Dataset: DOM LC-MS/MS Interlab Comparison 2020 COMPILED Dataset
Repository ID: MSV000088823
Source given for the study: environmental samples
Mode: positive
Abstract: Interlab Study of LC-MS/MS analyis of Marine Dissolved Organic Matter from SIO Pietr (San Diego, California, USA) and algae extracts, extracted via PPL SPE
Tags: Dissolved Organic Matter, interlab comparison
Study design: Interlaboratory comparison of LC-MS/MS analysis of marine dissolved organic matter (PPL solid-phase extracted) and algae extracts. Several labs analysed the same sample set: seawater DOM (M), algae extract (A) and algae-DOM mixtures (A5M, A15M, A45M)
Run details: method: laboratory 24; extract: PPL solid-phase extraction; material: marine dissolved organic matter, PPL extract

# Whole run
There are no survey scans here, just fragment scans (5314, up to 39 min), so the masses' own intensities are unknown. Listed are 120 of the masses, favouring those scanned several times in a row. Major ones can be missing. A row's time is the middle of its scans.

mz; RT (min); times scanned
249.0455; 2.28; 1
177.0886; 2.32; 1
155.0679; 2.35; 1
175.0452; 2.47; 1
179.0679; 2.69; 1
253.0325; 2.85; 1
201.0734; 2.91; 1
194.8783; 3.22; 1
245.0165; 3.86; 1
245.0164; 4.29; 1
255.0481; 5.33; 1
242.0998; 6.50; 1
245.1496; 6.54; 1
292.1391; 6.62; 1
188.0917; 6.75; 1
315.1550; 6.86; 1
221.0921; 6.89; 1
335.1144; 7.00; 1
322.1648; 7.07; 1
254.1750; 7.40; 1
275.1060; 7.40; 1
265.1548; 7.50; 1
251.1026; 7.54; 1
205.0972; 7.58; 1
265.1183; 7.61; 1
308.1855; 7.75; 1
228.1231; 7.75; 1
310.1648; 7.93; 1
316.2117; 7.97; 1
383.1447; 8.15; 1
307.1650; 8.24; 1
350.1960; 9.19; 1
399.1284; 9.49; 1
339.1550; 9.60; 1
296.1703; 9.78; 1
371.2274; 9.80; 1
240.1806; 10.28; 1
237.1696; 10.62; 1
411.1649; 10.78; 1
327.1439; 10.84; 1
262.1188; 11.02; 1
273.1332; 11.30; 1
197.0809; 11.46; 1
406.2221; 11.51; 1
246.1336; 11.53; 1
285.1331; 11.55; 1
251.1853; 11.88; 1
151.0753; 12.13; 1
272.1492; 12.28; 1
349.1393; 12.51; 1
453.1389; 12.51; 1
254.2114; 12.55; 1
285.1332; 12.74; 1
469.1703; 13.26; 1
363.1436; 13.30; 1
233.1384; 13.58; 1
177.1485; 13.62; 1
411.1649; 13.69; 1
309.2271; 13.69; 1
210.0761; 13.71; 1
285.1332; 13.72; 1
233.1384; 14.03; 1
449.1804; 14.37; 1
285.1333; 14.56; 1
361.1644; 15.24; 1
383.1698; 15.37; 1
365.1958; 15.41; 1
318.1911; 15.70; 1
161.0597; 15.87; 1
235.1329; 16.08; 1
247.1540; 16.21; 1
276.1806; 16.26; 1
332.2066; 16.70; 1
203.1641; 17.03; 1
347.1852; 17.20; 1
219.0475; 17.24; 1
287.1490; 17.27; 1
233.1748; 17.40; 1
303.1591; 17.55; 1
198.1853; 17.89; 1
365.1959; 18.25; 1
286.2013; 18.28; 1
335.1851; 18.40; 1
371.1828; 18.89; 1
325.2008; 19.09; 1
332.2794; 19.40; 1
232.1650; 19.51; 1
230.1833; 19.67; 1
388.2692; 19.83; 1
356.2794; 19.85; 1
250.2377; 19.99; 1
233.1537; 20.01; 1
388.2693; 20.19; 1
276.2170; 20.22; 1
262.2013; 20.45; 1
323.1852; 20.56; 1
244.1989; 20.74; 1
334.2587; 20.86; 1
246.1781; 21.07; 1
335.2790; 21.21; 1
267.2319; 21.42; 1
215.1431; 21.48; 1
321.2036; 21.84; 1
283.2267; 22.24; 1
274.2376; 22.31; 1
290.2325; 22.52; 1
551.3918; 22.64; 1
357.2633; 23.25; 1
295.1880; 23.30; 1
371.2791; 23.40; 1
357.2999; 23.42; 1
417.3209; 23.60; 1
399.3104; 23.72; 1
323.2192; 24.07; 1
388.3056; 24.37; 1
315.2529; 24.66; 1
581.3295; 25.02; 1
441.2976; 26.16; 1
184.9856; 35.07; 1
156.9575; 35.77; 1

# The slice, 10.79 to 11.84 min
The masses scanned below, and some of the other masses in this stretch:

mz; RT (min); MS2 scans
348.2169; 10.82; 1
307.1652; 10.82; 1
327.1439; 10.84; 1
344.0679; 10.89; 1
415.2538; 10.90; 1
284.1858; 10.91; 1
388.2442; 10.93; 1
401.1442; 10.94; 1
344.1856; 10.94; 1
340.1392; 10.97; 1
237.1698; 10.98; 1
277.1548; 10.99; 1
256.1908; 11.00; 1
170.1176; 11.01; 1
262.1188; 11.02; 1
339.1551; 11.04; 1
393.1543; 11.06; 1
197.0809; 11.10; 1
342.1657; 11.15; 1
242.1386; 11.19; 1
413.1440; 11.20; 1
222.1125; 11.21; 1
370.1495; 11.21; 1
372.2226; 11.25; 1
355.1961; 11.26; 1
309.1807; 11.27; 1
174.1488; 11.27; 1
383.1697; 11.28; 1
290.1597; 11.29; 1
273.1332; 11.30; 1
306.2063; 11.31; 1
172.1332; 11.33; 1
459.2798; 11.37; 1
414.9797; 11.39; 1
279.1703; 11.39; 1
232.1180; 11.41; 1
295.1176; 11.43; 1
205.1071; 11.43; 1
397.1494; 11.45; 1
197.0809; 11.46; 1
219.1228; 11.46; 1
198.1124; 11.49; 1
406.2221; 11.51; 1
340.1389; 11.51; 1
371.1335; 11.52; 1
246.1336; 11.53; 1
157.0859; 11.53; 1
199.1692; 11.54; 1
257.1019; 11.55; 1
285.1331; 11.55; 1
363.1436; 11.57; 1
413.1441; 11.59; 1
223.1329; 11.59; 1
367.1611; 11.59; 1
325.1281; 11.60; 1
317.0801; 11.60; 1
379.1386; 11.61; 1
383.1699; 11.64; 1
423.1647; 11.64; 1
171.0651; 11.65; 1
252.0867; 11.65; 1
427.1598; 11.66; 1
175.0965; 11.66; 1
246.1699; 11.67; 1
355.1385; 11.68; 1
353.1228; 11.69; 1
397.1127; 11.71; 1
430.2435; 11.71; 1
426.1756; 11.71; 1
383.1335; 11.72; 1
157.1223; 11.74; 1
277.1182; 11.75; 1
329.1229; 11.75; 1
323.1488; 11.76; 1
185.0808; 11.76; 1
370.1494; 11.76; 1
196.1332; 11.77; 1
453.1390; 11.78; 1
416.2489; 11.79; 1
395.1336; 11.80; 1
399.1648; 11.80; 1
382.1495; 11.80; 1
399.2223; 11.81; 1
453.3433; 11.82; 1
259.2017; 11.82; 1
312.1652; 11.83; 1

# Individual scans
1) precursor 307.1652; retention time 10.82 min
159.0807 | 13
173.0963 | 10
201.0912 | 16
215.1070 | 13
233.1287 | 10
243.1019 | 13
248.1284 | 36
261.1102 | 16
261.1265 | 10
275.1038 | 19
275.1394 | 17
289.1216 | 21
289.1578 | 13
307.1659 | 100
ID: Composition C16H23N2O4+; not identified further. This scan alone may not settle the call.
Assigned peaks:
307.1659 C16H23N2O4+ (precursor)
275.1394 C15H19N2O3+ loss of CH4O
248.1284 C14H18NO3+ loss of C2H5NO
243.1019 C15H15O3+
233.1287 C13H17N2O2+ loss of C3H6O2
215.1070 C14H15O2+ loss of C2H8N2O2
201.0912 C13H13O2+ loss of C3H10N2O2
173.0963 C12H13O+ loss of C4H10N2O3
159.0807 C11H11O+ loss of C5H12N2O3

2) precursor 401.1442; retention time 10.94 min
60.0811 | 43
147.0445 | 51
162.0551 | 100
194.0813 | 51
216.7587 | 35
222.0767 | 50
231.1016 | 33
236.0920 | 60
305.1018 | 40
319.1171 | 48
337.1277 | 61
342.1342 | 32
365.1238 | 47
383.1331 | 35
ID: Precursor loses H2O to 383.1331, 2 H2O to 365.1238, CH2O2 + H2O to 337.1277. Low-mass fragments fit 60.0811 C3H10N+.

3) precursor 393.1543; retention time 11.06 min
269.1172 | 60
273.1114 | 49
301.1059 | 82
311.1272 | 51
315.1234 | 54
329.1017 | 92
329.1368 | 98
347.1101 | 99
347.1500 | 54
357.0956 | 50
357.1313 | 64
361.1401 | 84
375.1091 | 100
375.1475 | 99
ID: Likely formula C20H24O8 ([M+H]+, ion C20H25O8+).
Assigned peaks:
347.1500 C19H23O6+ loss of CH2O2
329.1017 C18H17O6+
315.1234 C18H19O5+ loss of C2H6O3
311.1272 C19H19O4+
273.1114 C16H17O4+ loss of C4H8O4
269.1172 C17H17O3+ loss of C3H8O5

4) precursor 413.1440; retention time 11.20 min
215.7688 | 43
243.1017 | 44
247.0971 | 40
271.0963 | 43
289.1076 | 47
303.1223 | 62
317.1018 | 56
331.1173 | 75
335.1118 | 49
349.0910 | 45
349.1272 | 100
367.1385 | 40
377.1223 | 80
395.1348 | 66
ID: Likely formula C19H24O10 ([M+H]+, ion C19H25O10+).
Assigned peaks:
395.1348 C19H23O9+ loss of H2O
377.1223 C19H21O8+ loss of 2 H2O
367.1385 C18H23O8+ loss of CH2O2
349.0910 C17H17O8+
335.1118 C17H19O7+ loss of C2H6O3
331.1173 C18H19O6+
317.1018 C17H17O6+
303.1223 C17H19O5+ loss of C2H6O5
289.1076 C16H17O5+ loss of C3H8O5
271.0963 C16H15O4+
247.0971 C14H15O4+ loss of C5H10O6
243.1017 C15H15O3+ loss of C4H10O7

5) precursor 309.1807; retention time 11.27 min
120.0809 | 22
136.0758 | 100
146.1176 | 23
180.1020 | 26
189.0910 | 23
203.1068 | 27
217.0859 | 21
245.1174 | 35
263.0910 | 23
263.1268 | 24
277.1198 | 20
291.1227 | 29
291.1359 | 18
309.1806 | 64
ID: Reads as calcium adduct ion (CaC10H29N4O4+).

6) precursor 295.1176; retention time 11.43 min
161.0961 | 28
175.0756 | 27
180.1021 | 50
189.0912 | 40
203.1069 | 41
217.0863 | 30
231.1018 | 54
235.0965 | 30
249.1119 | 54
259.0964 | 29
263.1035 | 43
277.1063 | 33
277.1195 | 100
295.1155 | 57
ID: Likely formula C15H18O6 ([M+H]+, ion C15H19O6+).
Assigned peaks:
295.1155 C15H19O6+ (precursor)
277.1063 C15H17O5+ loss of H2O
259.0964 C15H15O4+ loss of 2 H2O
249.1119 C14H17O4+ loss of CH2O2
235.0965 C13H15O4+ loss of C2H4O2
231.1018 C14H15O3+ loss of CH2O2 + H2O
217.0863 C13H13O3+ loss of C2H6O3
203.1069 C13H15O2+ loss of C2H4O4
189.0912 C12H13O2+ loss of C3H6O4
175.0756 C11H11O2+ loss of C4H8O4
161.0961 C11H13O+ loss of C4H6O5

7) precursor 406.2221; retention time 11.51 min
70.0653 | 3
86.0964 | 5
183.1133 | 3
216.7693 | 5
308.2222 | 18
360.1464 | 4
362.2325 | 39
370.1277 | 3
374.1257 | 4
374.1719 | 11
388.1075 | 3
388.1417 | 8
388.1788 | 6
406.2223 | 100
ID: Best ion formula, uncertain: C22H32NO6+.
Assigned peaks:
406.2223 C22H32NO6+ (precursor)
374.1719 C21H26O6+•
362.2325 C21H32NO4+ loss of CO2
308.2222 C18H30NO3+ loss of C4H2O3
86.0964 C5H12N+
70.0653 C4H8N+

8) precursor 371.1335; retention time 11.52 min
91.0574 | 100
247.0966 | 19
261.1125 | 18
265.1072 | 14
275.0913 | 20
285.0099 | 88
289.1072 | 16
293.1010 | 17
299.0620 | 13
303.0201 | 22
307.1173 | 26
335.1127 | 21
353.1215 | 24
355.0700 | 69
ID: Likely formula C17H22O9 ([M+H]+, ion C17H23O9+).

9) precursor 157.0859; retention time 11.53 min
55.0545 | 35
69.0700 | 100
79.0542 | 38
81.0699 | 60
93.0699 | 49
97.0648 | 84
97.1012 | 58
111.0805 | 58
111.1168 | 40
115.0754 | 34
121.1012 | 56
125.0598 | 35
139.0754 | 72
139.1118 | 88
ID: Likely formula C8H12O3 ([M+H]+, ion C8H13O3+).
Assigned peaks:
139.0754 C8H11O2+ loss of H2O
125.0598 C7H9O2+ loss of CH4O
115.0754 C6H11O2+ loss of C2H2O
111.0805 C7H11O+ loss of CH2O2
97.0648 C6H9O+ loss of C2H4O2
93.0699 C7H9+ loss of CH2O2 + H2O
81.0699 C6H9+ loss of C2H4O3
79.0542 C6H7+ loss of C2H6O3
69.0700 C5H9+ loss of C3H4O3
55.0545 C4H7+ loss of C4H6O3

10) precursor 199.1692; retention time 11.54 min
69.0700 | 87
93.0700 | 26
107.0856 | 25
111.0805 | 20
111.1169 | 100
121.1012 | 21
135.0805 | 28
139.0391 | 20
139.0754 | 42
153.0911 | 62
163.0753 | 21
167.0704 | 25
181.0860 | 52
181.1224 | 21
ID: Tentatively 5-Dodecanolide, CCCCCCCC1CCCC(=O)O1 (C12H22O2, [M+H]+).
Structure candidates for C12H22O2 [M+H]+, most likely first:
5-Dodecanolide, CCCCCCCC1CCCC(=O)O1 0.56
5,5-dibutyloxolan-2-one, CCCCC1(CCCC)CCC(=O)O1 0.07
3-hexyl-5-prop-2-enyldioxolane, C=CCC1CC(CCCCCC)OO1 0.05
none of these 0.32
Assigned peaks:
121.1012 C9H13+
111.1169 C8H15+ loss of C4H8O2
111.0805 C7H11O+ loss of C5H12O
107.0856 C8H11+
93.0700 C7H9+
69.0700 C5H9+ loss of C7H14O2

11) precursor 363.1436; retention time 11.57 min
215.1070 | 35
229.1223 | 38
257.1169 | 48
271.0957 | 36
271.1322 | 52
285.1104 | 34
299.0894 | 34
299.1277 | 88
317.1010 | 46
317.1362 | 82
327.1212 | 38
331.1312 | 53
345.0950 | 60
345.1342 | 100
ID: Likely formula C19H22O7 ([M+H]+, ion C19H23O7+).
Assigned peaks:
345.1342 C19H21O6+ loss of H2O
299.1277 C18H19O4+ loss of CH2O2 + H2O
271.1322 C17H19O3+ loss of C2H4O4
257.1169 C16H17O3+ loss of C3H6O4
229.1223 C15H17O2+ loss of C4H6O5
215.1070 C14H15O2+ loss of C5H8O5

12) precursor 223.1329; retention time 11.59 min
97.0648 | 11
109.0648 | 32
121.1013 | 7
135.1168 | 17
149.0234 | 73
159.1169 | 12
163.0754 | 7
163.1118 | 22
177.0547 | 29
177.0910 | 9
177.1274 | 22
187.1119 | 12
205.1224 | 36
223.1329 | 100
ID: Likely formula C13H18O3 ([M+H]+, ion C13H19O3+).
Assigned peaks:
223.1329 C13H19O3+ (precursor)
205.1224 C13H17O2+ loss of H2O
187.1119 C13H15O+ loss of 2 H2O
177.1274 C12H17O+ loss of CH2O2
177.0910 C11H13O2+ loss of C2H6O
163.1118 C11H15O+ loss of C2H4O2
163.0754 C10H11O2+ loss of C3H8O
159.1169 C12H15+ loss of CH2O2 + H2O
135.1168 C10H15+ loss of C3H4O3
121.1013 C9H13+ loss of C4H6O3
109.0648 C7H9O+ loss of C6H10O2
97.0648 C6H9O+ loss of C7H10O2

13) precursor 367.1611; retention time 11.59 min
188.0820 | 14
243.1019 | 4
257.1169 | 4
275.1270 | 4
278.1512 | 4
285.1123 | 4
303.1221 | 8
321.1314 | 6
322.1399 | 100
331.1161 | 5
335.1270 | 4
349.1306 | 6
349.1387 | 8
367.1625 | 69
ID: Precursor loses CH3NO to 322.1399. Ranked ion formulas (unconfirmed): C16H23N4O6+ 0.21.

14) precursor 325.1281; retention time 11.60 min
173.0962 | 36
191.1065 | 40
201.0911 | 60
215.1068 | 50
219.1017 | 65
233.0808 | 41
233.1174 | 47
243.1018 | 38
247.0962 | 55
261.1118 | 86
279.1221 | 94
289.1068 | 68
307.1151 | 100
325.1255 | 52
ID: Likely formula C16H20O7 ([M+H]+, ion C16H21O7+).
Assigned peaks:
325.1255 C16H21O7+ (precursor)
289.1068 C16H17O5+ loss of 2 H2O
279.1221 C15H19O5+ loss of CH2O2
261.1118 C15H17O4+ loss of CH2O2 + H2O
247.0962 C14H15O4+ loss of C2H6O3
243.1018 C15H15O3+
233.1174 C14H17O3+ loss of C2H4O4
233.0808 C13H13O4+ loss of C3H8O3
219.1017 C13H15O3+ loss of C3H6O4
215.1068 C14H15O2+ loss of C2H6O5
201.0911 C13H13O2+ loss of C3H8O5
191.1065 C12H15O2+ loss of C4H6O5
173.0962 C12H13O+ loss of C4H8O6

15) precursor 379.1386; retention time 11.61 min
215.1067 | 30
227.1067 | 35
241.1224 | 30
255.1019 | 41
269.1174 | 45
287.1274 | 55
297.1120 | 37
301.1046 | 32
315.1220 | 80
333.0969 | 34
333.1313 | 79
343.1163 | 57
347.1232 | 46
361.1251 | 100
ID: Precursor loses C2H6O to 333.0969, CH2O2 + H2O to 315.1220.

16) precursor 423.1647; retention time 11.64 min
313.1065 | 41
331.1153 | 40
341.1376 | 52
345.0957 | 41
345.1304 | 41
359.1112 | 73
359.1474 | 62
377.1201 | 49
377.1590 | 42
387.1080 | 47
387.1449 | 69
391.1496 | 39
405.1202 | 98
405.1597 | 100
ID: Composition C21H27O9+; not identified further. This scan alone may not settle the call.

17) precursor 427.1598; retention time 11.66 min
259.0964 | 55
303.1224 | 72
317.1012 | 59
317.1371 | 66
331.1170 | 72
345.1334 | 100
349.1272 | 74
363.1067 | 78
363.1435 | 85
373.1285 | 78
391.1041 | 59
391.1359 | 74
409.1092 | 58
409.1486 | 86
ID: Likely formula C20H26O10 ([M+H]+, ion C20H27O10+).
Assigned peaks:
409.1486 C20H25O9+ loss of H2O
373.1285 C20H21O7+ loss of 3 H2O
363.1435 C19H23O7+ loss of CH2O2 + H2O
363.1067 C18H19O8+
345.1334 C19H21O6+
331.1170 C18H19O6+
317.1012 C17H17O6+
303.1224 C17H19O5+ loss of C3H8O5
259.0964 C15H15O4+ loss of C5H12O6

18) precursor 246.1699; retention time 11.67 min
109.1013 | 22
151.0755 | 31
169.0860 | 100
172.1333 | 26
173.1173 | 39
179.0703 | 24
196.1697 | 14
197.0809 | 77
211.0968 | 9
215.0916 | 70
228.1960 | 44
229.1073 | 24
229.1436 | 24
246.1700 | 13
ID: Composition C12H24NO4+; not identified further.

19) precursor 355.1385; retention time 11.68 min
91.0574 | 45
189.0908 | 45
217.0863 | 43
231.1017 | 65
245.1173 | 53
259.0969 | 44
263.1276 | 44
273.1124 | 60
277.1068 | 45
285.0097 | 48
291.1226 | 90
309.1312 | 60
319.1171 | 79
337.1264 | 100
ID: Likely formula C17H22O8 ([M+H]+, ion C17H23O8+).
Assigned peaks:
319.1171 C17H19O6+ loss of 2 H2O
291.1226 C16H19O5+ loss of CH2O2 + H2O
277.1068 C15H17O5+ loss of C2H6O3
273.1124 C16H17O4+
263.1276 C15H19O4+ loss of C2H4O4
259.0969 C15H15O4+
245.1173 C15H17O3+ loss of C2H6O5
231.1017 C14H15O3+ loss of C3H8O5
217.0863 C13H13O3+ loss of C4H10O5
189.0908 C12H13O2+ loss of C5H10O6

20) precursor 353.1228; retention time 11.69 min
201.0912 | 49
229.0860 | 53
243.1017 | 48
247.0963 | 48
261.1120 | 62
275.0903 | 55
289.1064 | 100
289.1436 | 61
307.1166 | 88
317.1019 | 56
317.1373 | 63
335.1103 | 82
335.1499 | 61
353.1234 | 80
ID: Likely formula C17H20O8 ([M+H]+, ion C17H21O8+).
Assigned peaks:
353.1234 C17H21O8+ (precursor)
317.1019 C17H17O6+ loss of 2 H2O
289.1064 C16H17O5+ loss of CH2O2 + H2O
261.1120 C15H17O4+ loss of C2H4O4
247.0963 C14H15O4+ loss of C3H6O4
243.1017 C15H15O3+ loss of C2H6O5
229.0860 C14H13O3+ loss of C3H8O5
201.0912 C13H13O2+ loss of C4H8O6

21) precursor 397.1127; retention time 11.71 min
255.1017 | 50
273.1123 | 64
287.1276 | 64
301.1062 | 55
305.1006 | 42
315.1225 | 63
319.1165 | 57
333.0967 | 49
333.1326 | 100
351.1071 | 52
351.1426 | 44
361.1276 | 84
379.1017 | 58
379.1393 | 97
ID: Likely formula C18H20O10 ([M+H]+, ion C18H21O10+).
Assigned peaks:
379.1017 C18H19O9+ loss of H2O
351.1071 C17H19O8+ loss of CH2O2
333.0967 C17H17O7+ loss of CH2O2 + H2O
273.1123 C16H17O4+ loss of C2H4O6
255.1017 C16H15O3+ loss of C2H6O7

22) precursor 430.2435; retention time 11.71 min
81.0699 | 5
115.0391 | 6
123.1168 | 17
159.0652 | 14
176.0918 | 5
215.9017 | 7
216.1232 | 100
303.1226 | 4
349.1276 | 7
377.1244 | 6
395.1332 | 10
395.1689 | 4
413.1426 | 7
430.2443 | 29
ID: Tentatively COC(=O)CCC(=O)OCCN1C(C)(C)CC(OC(=O)CCC(=O)OC)CC1(C)C or a related isomer (C21H35NO8, [M+H]+). Class: Carboxylic acids and derivatives.
Structure candidates for C21H35NO8 [M+H]+, most likely first:
COC(=O)CCC(=O)OCCN1C(C)(C)CC(OC(=O)CCC(=O)OC)CC1(C)C 0.27
CC1(C)CC(OC(=O)CCCC(=O)O)CC(C)(C)N1CCOC(=O)CCCC(=O)O (in silico) 0.03
none of these 0.70
Assigned peaks:
430.2443 C21H36NO8+ (precursor)
216.1232 C10H18NO4+
176.0918 C7H14NO4+
159.0652 C7H11O4+
123.1168 C9H15+
115.0391 C5H7O3+
81.0699 C6H9+

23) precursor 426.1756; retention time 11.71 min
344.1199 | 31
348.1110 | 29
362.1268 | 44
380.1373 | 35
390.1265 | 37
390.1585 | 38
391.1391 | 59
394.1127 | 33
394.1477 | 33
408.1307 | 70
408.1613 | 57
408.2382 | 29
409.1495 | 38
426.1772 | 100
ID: Precursor loses NH3 to 409.1495, H2O + NH3 to 391.1391.

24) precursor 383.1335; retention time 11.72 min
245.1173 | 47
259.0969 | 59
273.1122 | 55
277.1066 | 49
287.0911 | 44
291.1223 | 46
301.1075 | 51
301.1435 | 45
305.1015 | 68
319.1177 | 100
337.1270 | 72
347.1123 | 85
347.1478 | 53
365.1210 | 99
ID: Precursor loses 2 H2O to 347.1123, CH2O2 to 337.1270, CH2O2 + H2O to 319.1177.

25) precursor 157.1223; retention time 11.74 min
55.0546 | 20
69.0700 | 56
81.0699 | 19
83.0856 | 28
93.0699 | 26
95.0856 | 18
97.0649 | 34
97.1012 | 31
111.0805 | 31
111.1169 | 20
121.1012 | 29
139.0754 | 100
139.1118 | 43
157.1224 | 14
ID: Likely formula C9H16O2 ([M+H]+, ion C9H17O2+).
Assigned peaks:
157.1224 C9H17O2+ (precursor)
139.1118 C9H15O+ loss of H2O
121.1012 C9H13+ loss of 2 H2O
111.1169 C8H15+ loss of CH2O2
111.0805 C7H11O+ loss of C2H6O
97.1012 C7H13+ loss of C2H4O2
97.0649 C6H9O+ loss of C3H8O
95.0856 C7H11+ loss of C2H6O2
93.0699 C7H9+
83.0856 C6H11+ loss of C3H6O2
81.0699 C6H9+ loss of C3H8O2
69.0700 C5H9+ loss of C4H8O2
55.0546 C4H7+ loss of C5H10O2

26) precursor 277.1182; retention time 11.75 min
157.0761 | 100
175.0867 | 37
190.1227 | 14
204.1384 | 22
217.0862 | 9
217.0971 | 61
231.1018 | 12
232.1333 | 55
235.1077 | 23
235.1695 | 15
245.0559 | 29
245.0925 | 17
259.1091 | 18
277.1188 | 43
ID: Likely formula C14H16N2O4 ([M+H]+, ion C14H17N2O4+).
Assigned peaks:
277.1188 C14H17N2O4+ (precursor)
245.0925 C13H13N2O3+ loss of CH4O
235.1077 C12H15N2O3+ loss of C2H2O
217.0971 C12H13N2O2+ loss of C2H4O2
217.0862 C13H13O3+ loss of CH4N2O
190.1227 C12H16NO+ loss of C2HNO3
175.0867 C10H11N2O+ loss of C4H6O3
157.0761 C10H9N2+ loss of C4H8O4

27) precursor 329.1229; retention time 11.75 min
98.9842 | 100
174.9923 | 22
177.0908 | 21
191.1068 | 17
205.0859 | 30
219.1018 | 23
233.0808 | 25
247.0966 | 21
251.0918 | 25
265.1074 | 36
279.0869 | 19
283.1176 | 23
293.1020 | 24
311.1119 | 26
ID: Likely formula C15H20O8 ([M+H]+, ion C15H21O8+).
Assigned peaks:
311.1119 C15H19O7+ loss of H2O
293.1020 C15H17O6+ loss of 2 H2O
283.1176 C14H19O6+ loss of CH2O2
279.0869 C14H15O6+
265.1074 C14H17O5+ loss of CH2O2 + H2O
251.0918 C13H15O5+ loss of C2H6O3
247.0966 C14H15O4+
233.0808 C13H13O4+
219.1018 C13H15O3+ loss of C2H6O5
205.0859 C12H13O3+ loss of C3H8O5
191.1068 C12H15O2+ loss of C3H6O6
177.0908 C11H13O2+ loss of C4H8O6

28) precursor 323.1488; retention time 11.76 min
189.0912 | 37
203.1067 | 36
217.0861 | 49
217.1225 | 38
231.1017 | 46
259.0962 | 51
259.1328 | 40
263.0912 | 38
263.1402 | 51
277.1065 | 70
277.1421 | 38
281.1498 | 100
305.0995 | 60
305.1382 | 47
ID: Precursor loses H2O to 305.1382, C2H6O to 277.1065, CH2O2 + H2O to 259.1328.

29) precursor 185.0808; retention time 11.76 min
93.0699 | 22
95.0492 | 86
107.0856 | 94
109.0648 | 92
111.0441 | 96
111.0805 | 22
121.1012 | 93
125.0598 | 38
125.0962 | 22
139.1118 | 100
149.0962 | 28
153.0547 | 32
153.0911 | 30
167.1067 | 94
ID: Composition C9H13O4+; not identified further.
Assigned peaks:
153.0547 C8H9O3+ loss of CH4O
125.0598 C7H9O2+ loss of C2H4O2
111.0805 C7H11O+ loss of C2H2O3
111.0441 C6H7O2+ loss of C3H6O2
109.0648 C7H9O+ loss of C2H4O3
107.0856 C8H11+ loss of CH2O4
95.0492 C6H7O+ loss of C3H6O3
93.0699 C7H9+ loss of C2H4O4

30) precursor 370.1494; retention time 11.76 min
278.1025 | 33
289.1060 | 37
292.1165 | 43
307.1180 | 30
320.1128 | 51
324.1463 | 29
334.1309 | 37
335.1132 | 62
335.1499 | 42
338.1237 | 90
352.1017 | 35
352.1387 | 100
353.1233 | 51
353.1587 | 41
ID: Precursor loses NH3 to 353.1233, H2O to 352.1387, CH4O to 338.1237, H2O + NH3 to 335.1132. Ranked ion formulas (unconfirmed): C17H24NO8+ 0.91. Under C17H24NO8+: peaks explained: 353.1233 C17H21O8+, 352.1387 C17H22NO7+, 338.1237 C16H20NO7+, 335.1132 C17H19O7+, 320.1128 C16H18NO6+, 307.1180 C16H19O6+, 278.1025 C14H16NO5+.

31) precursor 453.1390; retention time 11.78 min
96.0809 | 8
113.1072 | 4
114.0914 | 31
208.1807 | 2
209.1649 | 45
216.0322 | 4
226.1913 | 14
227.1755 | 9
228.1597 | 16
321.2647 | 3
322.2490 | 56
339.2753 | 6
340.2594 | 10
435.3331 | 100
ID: Low-mass fragments fit 114.0914 C6H12NO+, 96.0809 C6H10N+.

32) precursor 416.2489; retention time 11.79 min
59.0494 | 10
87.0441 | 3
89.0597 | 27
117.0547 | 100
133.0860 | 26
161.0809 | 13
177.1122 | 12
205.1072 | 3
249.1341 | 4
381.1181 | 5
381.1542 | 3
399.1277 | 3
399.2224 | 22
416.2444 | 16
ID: Tentatively COC(=O)COCCOCCOCCOCCOCCOCCOCCO or a related isomer (C17H34O10, [M+NH4]+).
Structure candidates for C17H34O10 [M+NH4]+, most likely first:
COC(=O)COCCOCCOCCOCCOCCOCCOCCO 0.38
none of these 0.62
Assigned peaks:
416.2444 C17H38NO10+ (precursor)
399.2224 C17H35O10+ loss of NH3
177.1122 C8H17O4+
161.0809 C7H13O4+
133.0860 C6H13O3+
117.0547 C5H9O3+
89.0597 C4H9O2+
59.0494 C3H7O+

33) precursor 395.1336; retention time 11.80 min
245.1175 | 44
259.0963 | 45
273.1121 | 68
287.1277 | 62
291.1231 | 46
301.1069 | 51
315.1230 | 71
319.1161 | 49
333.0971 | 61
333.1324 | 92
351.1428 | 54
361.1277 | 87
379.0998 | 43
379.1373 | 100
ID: Likely formula C19H22O9 ([M+H]+, ion C19H23O9+).
Assigned peaks:
333.0971 C17H17O7+ loss of C2H6O2
315.1230 C18H19O5+ loss of CH4O4
301.1069 C17H17O5+ loss of C2H6O4
291.1231 C16H19O5+ loss of C3H4O4
287.1277 C17H19O4+ loss of C2H4O5
273.1121 C16H17O4+ loss of C3H6O5
259.0963 C15H15O4+ loss of C4H8O5
245.1175 C15H17O3+ loss of C4H6O6

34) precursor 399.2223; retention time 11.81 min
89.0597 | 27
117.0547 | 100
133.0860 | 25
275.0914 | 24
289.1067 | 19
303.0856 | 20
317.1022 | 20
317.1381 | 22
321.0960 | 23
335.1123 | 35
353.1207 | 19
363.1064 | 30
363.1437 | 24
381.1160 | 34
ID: Elutes with scan 32, and the two masses fit one molecule, C17H34O10, as [M+NH4]+ there and [M+H]+ here. Tentatively COC(=O)COCCOCCOCCOCCOCCOCCOCCO or a related isomer (C17H34O10, [M+H]+). Much of the strong signal is not assigned to this ion.

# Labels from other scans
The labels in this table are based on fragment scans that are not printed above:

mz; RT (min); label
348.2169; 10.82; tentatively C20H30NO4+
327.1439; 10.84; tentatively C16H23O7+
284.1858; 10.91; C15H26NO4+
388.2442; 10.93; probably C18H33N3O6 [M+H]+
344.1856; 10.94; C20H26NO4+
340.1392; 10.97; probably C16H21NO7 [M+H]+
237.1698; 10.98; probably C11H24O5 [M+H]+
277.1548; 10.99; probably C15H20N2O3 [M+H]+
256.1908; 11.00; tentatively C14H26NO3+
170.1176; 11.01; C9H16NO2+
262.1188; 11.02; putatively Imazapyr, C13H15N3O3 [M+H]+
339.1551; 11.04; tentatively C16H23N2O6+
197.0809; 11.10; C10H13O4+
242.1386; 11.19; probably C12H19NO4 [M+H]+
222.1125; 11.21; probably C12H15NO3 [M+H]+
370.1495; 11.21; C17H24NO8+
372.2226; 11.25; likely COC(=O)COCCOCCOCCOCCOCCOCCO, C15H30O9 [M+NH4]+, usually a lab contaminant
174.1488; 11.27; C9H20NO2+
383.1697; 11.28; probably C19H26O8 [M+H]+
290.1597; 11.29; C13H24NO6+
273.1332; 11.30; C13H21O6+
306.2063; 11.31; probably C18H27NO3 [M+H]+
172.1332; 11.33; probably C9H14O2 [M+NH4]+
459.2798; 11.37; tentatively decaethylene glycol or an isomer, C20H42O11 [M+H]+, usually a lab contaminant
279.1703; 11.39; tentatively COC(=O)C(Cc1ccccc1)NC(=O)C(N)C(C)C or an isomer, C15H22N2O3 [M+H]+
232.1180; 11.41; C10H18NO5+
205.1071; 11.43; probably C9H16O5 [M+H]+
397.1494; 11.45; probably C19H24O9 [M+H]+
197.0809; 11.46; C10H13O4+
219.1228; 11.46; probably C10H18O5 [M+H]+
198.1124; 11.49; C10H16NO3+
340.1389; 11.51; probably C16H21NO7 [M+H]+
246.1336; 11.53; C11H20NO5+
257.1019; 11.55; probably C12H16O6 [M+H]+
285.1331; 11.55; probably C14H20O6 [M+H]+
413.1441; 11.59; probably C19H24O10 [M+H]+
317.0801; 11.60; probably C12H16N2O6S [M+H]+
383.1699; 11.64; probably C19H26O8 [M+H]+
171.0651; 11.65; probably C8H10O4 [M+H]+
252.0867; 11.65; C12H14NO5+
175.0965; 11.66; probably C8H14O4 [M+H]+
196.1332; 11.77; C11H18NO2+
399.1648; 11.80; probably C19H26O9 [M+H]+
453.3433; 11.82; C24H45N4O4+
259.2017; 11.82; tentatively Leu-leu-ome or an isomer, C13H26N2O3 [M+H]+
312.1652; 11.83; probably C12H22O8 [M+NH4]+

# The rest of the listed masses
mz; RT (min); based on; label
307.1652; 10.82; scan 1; probably C16H23N2O4+
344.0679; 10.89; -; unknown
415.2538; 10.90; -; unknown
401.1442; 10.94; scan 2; unknown
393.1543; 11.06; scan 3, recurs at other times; probably C20H24O8 [M+H]+ (perhaps background, or a peak's tail)
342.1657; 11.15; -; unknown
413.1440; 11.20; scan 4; probably C19H24O10 [M+H]+
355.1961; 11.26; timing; probably [M+H]+ of the molecule that gives 372.2226 (likely COC(=O)COCCOCCOCCOCCOCCOCCO), usually a lab contaminant
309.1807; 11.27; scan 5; probably a calcium adduct ion
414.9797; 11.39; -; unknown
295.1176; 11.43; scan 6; probably C15H18O6 [M+H]+
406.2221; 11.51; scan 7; tentatively C22H32NO6+
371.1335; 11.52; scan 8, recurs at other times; probably C17H22O9 [M+H]+ (perhaps background, or a peak's tail)
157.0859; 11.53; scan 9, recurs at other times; probably C8H12O3 [M+H]+ (perhaps background, or a peak's tail)
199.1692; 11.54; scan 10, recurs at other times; tentatively 5-Dodecanolide, C12H22O2 [M+H]+ (perhaps background, or a peak's tail)
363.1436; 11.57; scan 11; probably C19H22O7 [M+H]+
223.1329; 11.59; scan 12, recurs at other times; probably C13H18O3 [M+H]+ (perhaps background, or a peak's tail)
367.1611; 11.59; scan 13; unknown
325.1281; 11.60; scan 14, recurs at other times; probably C16H20O7 [M+H]+ (perhaps background, or a peak's tail)
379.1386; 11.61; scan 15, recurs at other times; unknown (perhaps background, or a peak's tail)
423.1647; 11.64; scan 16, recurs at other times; probably C21H27O9+ (perhaps background, or a peak's tail)
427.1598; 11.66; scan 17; probably C20H26O10 [M+H]+
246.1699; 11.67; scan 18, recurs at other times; probably C12H24NO4+ (perhaps background, or a peak's tail)
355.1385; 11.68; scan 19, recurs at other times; probably C17H22O8 [M+H]+ (perhaps background, or a peak's tail)
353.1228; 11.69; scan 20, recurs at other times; probably C17H20O8 [M+H]+ (perhaps background, or a peak's tail)
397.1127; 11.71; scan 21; probably C18H20O10 [M+H]+
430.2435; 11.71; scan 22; tentatively COC(=O)CCC(=O)OCCN1C(C)(C)CC(OC(=O)CCC(=O)OC)CC1(C)C or an isomer, C21H35NO8 [M+H]+, usually a lab contaminant
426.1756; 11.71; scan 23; unknown
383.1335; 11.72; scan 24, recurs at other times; unknown (perhaps background, or a peak's tail)
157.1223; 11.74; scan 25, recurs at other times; probably C9H16O2 [M+H]+ (perhaps background, or a peak's tail)
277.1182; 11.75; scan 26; probably C14H16N2O4 [M+H]+
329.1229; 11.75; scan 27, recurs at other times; probably C15H20O8 [M+H]+ (perhaps background, or a peak's tail)
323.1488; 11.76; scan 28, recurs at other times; unknown (perhaps background, or a peak's tail)
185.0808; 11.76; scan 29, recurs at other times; C9H13O4+ (perhaps background, or a peak's tail)
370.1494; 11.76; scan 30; unknown
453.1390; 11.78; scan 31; unknown
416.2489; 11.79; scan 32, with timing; probably [M+NH4]+ of the molecule that gives 399.2223 (tentatively COC(=O)COCCOCCOCCOCCOCCOCCOCCO or an isomer), usually a lab contaminant
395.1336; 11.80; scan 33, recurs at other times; probably C19H22O9 [M+H]+ (perhaps background, or a peak's tail)
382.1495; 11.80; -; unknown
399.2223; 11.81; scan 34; tentatively COC(=O)COCCOCCOCCOCCOCCOCCOCCO or an isomer, C17H34O10 [M+H]+ (the spectrum may be mixed), usually a lab contaminant

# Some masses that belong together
- At 11.25 min, 2 masses probably come from one molecule, likely COC(=O)COCCOCCOCCOCCOCCOCCO (C15H30O9), usually a lab contaminant: 372.2226 [M+NH4]+ and 355.1961 [M+H]+.
- At 11.81 min, 2 masses probably come from one molecule, tentatively COC(=O)COCCOCCOCCOCCOCCOCCOCCO or an isomer (C17H34O10), usually a lab contaminant: 399.2223 [M+H]+ and 416.2489 [M+NH4]+.